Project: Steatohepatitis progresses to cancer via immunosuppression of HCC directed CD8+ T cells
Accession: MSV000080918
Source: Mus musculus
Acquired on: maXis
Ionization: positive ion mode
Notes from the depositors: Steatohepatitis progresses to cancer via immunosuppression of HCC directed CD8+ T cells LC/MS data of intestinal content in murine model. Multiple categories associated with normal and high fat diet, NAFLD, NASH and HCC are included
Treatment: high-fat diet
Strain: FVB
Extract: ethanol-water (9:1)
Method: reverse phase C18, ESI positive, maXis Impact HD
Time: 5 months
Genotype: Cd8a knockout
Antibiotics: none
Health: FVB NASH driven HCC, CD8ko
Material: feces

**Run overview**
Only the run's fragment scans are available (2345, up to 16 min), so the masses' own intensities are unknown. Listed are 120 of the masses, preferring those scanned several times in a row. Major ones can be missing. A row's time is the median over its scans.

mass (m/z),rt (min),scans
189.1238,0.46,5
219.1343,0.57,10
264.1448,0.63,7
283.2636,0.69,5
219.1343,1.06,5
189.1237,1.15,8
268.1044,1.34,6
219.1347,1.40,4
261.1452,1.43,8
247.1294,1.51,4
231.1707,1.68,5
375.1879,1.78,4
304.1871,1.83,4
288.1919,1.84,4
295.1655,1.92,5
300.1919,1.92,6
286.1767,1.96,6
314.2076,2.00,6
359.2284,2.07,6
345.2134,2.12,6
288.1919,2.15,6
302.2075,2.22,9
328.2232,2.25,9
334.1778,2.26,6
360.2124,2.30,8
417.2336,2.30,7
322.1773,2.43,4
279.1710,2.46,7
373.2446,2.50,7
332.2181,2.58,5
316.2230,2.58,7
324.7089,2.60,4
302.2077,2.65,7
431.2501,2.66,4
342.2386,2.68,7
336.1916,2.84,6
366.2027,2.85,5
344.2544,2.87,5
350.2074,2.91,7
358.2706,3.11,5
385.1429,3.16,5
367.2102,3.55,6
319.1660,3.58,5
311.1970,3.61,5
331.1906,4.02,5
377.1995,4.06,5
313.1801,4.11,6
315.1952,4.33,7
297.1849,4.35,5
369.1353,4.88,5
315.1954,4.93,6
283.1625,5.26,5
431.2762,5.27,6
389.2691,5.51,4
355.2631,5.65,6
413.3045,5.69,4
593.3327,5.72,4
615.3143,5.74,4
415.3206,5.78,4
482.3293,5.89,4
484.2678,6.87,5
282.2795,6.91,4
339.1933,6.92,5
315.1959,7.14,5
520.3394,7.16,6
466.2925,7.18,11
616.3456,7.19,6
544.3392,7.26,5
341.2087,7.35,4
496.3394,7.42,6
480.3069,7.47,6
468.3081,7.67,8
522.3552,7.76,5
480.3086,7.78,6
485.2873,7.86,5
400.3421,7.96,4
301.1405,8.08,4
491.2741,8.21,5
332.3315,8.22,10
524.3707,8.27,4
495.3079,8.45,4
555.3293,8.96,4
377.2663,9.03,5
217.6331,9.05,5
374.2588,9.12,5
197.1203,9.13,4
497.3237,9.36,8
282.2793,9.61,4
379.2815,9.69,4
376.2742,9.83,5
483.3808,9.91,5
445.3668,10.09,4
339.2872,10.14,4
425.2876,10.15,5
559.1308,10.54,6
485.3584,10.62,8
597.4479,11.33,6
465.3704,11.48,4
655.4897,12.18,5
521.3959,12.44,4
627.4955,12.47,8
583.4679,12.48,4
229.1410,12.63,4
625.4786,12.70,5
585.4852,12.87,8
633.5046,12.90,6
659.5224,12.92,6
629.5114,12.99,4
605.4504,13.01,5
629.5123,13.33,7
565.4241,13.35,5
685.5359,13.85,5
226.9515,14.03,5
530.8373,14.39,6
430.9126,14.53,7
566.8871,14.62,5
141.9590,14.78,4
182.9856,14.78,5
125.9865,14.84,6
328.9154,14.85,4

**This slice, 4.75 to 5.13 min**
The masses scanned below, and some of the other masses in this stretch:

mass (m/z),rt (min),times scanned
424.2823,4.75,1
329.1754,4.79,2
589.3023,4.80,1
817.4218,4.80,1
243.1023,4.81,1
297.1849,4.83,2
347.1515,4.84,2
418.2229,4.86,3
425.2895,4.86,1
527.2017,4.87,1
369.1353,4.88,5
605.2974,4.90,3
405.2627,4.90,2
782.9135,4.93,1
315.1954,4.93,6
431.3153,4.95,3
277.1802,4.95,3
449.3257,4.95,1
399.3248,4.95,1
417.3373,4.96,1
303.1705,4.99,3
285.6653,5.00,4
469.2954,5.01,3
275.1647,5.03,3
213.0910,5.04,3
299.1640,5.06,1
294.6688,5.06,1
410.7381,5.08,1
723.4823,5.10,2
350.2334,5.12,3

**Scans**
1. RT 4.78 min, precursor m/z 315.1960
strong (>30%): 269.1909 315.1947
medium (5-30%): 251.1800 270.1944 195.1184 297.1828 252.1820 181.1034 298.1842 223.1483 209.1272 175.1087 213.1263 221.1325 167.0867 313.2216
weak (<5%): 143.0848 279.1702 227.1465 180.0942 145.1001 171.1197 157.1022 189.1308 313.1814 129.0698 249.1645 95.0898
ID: C20H27O3+; most likely C20H26O3 as [M+H]+. No structure assigned. (p = 0.83).
Fragment ions:
- 315.1947 precursor
- 269.1909 C19H25O+
- 251.1800 C19H23+
- 223.1483 C17H19+
- 221.1325 C17H17+
- 213.1263 C15H17O+
- 195.1184 C15H15+
- 167.0867 C13H11+
- 145.1001 C11H13+
- 143.0848 C11H11+

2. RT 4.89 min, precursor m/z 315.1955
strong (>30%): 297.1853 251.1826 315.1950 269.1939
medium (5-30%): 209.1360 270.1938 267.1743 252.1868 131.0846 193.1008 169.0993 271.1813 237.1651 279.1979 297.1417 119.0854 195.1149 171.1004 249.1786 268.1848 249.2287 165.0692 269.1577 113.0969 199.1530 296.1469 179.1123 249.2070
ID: Composition C20H27O3+; not identified further.

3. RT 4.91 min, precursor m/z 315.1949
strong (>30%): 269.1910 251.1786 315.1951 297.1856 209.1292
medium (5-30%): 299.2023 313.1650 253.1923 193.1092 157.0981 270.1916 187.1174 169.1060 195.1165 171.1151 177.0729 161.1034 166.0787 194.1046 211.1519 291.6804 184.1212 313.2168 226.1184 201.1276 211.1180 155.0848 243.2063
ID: Composition C20H27O3+; not identified further. (p = 1.00).
Fragment ions:
- 315.1951 precursor
- 297.1856 C20H25O2+
- 269.1910 C19H25O+
- 251.1786 C19H23+
- 201.1276 C14H17O+
- 195.1165 C15H15+
- 155.0848 C12H11+

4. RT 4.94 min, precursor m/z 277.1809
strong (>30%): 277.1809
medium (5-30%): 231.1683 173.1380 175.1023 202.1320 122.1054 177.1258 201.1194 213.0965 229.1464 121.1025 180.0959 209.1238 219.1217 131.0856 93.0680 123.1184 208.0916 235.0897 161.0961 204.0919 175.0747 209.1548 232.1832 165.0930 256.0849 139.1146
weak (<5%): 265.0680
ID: Composition C17H25O3+; not identified further. A better scan would help confirm this.

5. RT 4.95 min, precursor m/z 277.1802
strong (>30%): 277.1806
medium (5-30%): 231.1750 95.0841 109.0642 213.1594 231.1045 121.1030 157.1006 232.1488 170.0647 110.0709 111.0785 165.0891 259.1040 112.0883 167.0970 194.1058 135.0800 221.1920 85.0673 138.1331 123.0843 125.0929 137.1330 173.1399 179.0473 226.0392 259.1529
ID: C17H25O3+; most likely C17H24O3 as [M+H]+. No structure assigned.

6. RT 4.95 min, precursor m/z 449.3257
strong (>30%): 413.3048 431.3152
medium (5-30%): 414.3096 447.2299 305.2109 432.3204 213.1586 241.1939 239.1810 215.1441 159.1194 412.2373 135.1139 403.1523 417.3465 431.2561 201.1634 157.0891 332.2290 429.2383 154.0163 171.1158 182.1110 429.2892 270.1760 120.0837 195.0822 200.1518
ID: Composition C27H45O5+; not identified further. (p = 0.99).
Fragment ions:
- 431.3152 C27H43O4+
- 413.3048 C27H41O3+
- 305.2109 C19H29O3+
- 241.1939 C18H25+
- 239.1810 C18H23+
- 215.1441 C15H19O+
- 201.1634 C15H21+
- 195.0822 C14H11O+
- 171.1158 C13H15+

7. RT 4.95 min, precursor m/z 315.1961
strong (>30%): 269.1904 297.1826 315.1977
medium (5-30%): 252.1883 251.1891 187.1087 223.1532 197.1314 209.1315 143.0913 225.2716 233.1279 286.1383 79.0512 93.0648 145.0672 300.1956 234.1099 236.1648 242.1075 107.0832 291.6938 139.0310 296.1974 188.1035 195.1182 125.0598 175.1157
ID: C20H27O3+; most likely C20H26O3 as [M+H]+. No structure assigned. Some main peaks are unassigned, so the spectrum may be mixed.

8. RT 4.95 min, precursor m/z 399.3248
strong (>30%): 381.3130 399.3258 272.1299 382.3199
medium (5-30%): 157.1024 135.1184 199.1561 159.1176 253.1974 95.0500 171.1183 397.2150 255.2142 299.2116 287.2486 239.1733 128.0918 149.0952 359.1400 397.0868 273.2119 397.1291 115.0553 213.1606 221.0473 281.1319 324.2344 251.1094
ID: Ion formula probably C27H43O2+.

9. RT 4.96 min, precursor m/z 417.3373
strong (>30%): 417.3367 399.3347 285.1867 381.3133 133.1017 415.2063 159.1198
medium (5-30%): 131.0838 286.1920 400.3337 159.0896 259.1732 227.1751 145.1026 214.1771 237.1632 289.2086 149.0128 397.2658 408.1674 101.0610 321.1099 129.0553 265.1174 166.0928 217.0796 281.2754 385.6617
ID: Ion formula probably C27H45O3+. Some main peaks are unassigned, so the spectrum may be mixed.

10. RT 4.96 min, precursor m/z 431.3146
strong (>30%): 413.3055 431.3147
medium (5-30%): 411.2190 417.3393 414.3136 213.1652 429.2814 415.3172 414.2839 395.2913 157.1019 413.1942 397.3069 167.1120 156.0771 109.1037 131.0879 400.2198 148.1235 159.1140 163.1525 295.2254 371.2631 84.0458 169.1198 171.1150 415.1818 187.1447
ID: Composition C27H43O4+; not identified further. (p = 0.93).
Fragment ions:
- 431.3147 precursor
- 413.3055 C27H41O3+
- 295.2254 C18H31O3+
- 213.1652 C16H21+
- 157.1019 C12H13+

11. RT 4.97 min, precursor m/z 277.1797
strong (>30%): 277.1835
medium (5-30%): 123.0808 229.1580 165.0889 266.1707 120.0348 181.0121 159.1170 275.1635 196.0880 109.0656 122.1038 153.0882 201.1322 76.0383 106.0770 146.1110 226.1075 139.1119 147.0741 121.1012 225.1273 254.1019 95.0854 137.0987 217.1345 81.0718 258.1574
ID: Low-mass fragments fit 159.1170 C12H15+, 121.1012 C9H13+, 76.0383 C2H6NO2+.

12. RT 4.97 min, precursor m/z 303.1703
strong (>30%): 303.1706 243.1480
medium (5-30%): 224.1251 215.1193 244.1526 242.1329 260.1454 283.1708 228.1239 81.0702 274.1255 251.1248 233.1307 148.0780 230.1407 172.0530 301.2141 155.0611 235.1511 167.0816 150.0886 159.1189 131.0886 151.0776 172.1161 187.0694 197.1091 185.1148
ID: Ion formula probably C17H23N2O3+.

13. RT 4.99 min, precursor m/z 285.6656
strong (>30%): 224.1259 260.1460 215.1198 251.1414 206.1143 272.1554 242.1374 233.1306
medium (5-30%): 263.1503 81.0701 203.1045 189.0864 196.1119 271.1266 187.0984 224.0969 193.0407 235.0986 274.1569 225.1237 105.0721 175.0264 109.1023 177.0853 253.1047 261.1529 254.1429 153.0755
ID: Low-mass fragments fit 81.0701 C6H9+.

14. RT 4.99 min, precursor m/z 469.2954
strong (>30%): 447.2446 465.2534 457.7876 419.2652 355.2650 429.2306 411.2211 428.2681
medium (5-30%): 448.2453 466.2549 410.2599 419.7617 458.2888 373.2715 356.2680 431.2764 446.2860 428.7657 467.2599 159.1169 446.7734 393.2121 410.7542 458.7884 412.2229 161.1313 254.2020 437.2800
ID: Low-mass fragments fit 159.1169 C12H15+.

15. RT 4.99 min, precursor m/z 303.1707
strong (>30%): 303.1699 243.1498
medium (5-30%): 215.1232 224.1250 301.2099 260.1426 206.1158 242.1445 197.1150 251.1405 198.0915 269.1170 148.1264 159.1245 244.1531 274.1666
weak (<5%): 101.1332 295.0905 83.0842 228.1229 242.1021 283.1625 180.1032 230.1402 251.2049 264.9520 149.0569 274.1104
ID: Ion formula probably C17H23N2O3+.

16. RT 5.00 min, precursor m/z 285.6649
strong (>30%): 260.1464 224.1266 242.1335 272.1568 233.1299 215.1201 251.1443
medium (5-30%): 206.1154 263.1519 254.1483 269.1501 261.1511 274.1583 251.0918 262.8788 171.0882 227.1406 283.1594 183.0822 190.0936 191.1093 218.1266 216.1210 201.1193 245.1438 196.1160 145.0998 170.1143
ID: Unknown.

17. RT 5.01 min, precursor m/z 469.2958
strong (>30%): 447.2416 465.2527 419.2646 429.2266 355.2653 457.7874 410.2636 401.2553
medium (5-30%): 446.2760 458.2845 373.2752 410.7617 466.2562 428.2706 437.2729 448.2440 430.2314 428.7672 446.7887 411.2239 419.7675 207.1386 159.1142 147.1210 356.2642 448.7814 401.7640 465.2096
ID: Ion formula probably C29H41O5+. This ion alone may not settle the call. Some main peaks are unassigned, so the spectrum may be mixed.

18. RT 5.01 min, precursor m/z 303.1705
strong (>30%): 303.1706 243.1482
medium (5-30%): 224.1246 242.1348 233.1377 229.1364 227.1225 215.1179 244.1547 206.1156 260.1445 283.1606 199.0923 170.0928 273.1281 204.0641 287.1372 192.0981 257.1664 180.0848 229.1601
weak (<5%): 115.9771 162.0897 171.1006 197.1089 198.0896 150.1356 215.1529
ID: C17H23N2O3+; most likely C17H22N2O3 as [M+H]+. No structure assigned.

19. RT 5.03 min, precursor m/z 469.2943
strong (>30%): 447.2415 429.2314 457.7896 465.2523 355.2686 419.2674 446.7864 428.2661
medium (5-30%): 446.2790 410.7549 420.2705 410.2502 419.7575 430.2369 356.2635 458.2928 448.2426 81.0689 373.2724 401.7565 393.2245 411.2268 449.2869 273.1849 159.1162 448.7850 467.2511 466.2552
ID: Ion formula probably C27H42NaO5+. This ion alone may not settle the call. Some main peaks are unassigned, so the spectrum may be mixed.

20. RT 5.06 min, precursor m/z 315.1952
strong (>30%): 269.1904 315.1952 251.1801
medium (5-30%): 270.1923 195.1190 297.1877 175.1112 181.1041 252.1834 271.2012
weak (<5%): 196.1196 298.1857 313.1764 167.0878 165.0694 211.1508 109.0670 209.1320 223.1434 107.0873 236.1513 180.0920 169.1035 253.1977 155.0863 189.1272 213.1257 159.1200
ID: Composition C20H27O3+; not identified further. A better scan would help confirm this. (p = 0.98).
Fragment ions:
- 315.1952 precursor
- 297.1877 C20H25O2+
- 269.1904 C19H25O+
- 251.1801 C19H23+
- 209.1320 C16H17+
- 175.1112 C12H15O+
- 165.0694 C13H9+

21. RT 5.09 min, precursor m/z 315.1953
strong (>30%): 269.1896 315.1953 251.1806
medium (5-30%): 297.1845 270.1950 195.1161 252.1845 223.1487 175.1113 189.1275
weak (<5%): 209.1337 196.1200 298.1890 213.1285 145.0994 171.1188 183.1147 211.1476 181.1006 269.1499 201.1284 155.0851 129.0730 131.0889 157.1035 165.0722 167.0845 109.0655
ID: Composition C20H27O3+; not identified further. (p = 1.00).
Fragment ions:
- 315.1953 precursor
- 297.1845 C20H25O2+
- 269.1896 C19H25O+
- 251.1806 C19H23+
- 223.1487 C17H19+
- 213.1285 C15H17O+
- 209.1337 C16H17+
- 195.1161 C15H15+
- 189.1275 C13H17O+
- 175.1113 C12H15O+

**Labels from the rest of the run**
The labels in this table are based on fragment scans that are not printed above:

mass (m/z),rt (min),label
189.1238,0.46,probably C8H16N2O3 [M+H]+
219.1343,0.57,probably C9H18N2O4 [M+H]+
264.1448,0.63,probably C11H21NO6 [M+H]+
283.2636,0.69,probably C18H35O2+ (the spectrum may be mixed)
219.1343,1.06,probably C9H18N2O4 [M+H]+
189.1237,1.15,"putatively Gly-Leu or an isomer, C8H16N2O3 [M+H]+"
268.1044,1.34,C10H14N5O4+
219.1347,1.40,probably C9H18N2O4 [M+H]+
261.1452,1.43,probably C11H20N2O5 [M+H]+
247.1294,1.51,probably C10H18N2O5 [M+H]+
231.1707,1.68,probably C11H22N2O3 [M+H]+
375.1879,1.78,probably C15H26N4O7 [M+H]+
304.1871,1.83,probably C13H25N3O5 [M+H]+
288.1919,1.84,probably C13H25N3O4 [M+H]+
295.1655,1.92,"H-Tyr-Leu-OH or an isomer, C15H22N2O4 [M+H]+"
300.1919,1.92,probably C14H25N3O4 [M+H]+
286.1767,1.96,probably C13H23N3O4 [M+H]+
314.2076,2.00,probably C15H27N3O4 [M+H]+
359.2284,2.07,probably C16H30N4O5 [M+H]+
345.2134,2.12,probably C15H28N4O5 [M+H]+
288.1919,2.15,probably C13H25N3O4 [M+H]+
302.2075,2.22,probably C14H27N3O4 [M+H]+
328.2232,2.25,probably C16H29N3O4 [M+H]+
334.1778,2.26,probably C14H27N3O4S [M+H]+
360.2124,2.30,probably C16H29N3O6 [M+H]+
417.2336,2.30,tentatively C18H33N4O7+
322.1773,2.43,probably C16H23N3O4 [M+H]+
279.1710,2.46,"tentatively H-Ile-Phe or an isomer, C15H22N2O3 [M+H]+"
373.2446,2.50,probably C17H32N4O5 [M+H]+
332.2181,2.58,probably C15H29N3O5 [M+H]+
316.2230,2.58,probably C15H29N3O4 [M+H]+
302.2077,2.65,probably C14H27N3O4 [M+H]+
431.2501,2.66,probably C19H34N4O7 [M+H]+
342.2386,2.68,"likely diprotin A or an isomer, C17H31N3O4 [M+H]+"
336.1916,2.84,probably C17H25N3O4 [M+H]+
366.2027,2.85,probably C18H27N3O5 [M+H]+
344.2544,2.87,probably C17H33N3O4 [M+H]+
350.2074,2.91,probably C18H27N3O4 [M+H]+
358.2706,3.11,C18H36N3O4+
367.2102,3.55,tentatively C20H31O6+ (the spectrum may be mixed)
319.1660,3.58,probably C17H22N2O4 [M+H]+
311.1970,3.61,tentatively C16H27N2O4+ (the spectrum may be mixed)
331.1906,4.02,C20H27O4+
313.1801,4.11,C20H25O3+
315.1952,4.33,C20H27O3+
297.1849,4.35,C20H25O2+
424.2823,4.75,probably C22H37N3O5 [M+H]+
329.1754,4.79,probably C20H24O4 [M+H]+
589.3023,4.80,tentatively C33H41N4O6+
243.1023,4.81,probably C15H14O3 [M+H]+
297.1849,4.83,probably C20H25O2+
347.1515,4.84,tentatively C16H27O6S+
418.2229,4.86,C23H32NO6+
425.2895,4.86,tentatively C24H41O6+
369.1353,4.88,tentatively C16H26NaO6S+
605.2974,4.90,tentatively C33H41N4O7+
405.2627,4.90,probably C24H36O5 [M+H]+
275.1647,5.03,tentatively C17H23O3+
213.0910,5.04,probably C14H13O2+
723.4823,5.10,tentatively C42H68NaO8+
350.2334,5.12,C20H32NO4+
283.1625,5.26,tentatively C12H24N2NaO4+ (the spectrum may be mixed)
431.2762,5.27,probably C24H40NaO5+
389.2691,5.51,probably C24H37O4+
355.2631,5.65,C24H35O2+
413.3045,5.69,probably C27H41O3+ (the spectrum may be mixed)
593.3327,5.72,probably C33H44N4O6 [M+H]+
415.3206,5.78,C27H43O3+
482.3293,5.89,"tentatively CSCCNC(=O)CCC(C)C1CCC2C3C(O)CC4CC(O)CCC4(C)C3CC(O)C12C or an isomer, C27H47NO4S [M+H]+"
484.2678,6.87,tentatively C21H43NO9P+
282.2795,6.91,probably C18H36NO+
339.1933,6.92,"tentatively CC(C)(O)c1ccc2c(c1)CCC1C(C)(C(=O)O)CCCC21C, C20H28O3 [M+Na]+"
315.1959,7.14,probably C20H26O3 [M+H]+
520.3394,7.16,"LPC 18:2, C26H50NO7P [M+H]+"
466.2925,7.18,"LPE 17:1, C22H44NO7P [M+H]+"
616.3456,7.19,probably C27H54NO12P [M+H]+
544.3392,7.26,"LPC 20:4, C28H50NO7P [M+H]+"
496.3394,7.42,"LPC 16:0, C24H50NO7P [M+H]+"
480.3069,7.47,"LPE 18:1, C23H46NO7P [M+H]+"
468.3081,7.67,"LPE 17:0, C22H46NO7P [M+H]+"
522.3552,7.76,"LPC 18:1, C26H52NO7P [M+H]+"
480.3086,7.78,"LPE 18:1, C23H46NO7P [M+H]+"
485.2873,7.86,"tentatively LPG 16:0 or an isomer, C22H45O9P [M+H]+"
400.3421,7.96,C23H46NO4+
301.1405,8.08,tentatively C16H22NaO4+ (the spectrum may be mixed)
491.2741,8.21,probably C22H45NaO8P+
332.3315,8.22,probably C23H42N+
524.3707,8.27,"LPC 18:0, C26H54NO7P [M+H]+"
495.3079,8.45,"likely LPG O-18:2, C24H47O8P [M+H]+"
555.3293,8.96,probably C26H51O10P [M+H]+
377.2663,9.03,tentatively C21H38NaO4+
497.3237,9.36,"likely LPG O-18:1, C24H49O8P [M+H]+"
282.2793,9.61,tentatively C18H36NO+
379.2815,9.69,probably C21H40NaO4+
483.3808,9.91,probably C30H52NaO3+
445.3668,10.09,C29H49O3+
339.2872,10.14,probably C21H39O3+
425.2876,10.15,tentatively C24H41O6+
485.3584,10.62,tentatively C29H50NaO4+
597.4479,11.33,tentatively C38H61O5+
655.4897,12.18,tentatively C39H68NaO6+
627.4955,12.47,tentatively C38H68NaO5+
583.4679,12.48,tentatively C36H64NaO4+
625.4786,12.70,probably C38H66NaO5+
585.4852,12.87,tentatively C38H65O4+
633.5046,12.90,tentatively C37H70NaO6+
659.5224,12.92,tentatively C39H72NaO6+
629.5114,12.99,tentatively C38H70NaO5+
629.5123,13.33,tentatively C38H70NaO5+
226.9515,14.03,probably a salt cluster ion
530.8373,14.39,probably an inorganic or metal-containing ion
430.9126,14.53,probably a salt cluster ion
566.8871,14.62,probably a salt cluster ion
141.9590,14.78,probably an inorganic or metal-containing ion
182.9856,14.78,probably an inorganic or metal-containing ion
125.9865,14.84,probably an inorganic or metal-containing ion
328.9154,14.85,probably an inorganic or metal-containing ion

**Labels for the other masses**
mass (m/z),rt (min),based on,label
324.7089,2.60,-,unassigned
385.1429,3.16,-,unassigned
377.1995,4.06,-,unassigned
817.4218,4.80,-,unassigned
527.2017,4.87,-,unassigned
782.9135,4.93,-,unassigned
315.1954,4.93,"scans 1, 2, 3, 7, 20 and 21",probably C20H26O3 [M+H]+
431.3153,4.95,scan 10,C27H43O4+
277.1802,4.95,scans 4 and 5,probably C17H24O3 [M+H]+
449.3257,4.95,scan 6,C27H45O5+
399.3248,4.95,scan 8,tentatively C27H43O2+
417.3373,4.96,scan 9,tentatively C27H45O3+ (the spectrum may be mixed)
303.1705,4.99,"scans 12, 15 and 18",probably C17H22N2O3 [M+H]+
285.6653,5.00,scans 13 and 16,unassigned
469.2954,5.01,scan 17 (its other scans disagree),tentatively C29H41O5+ (the spectrum may be mixed)
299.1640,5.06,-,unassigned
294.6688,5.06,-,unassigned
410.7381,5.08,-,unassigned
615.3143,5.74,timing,probably [M+Na]+ of the molecule that gives 593.3327 (C33H44N4O6)
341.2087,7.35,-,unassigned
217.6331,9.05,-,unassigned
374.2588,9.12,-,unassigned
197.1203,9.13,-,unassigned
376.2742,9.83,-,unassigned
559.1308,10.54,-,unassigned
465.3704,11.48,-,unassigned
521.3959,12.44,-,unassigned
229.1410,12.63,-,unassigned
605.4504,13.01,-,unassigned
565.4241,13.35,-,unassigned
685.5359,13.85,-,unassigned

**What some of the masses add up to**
- At 5.72 min, 2 masses probably come from one molecule, C33H44N4O6: 593.3327 [M+H]+ and 615.3143 [M+Na]+.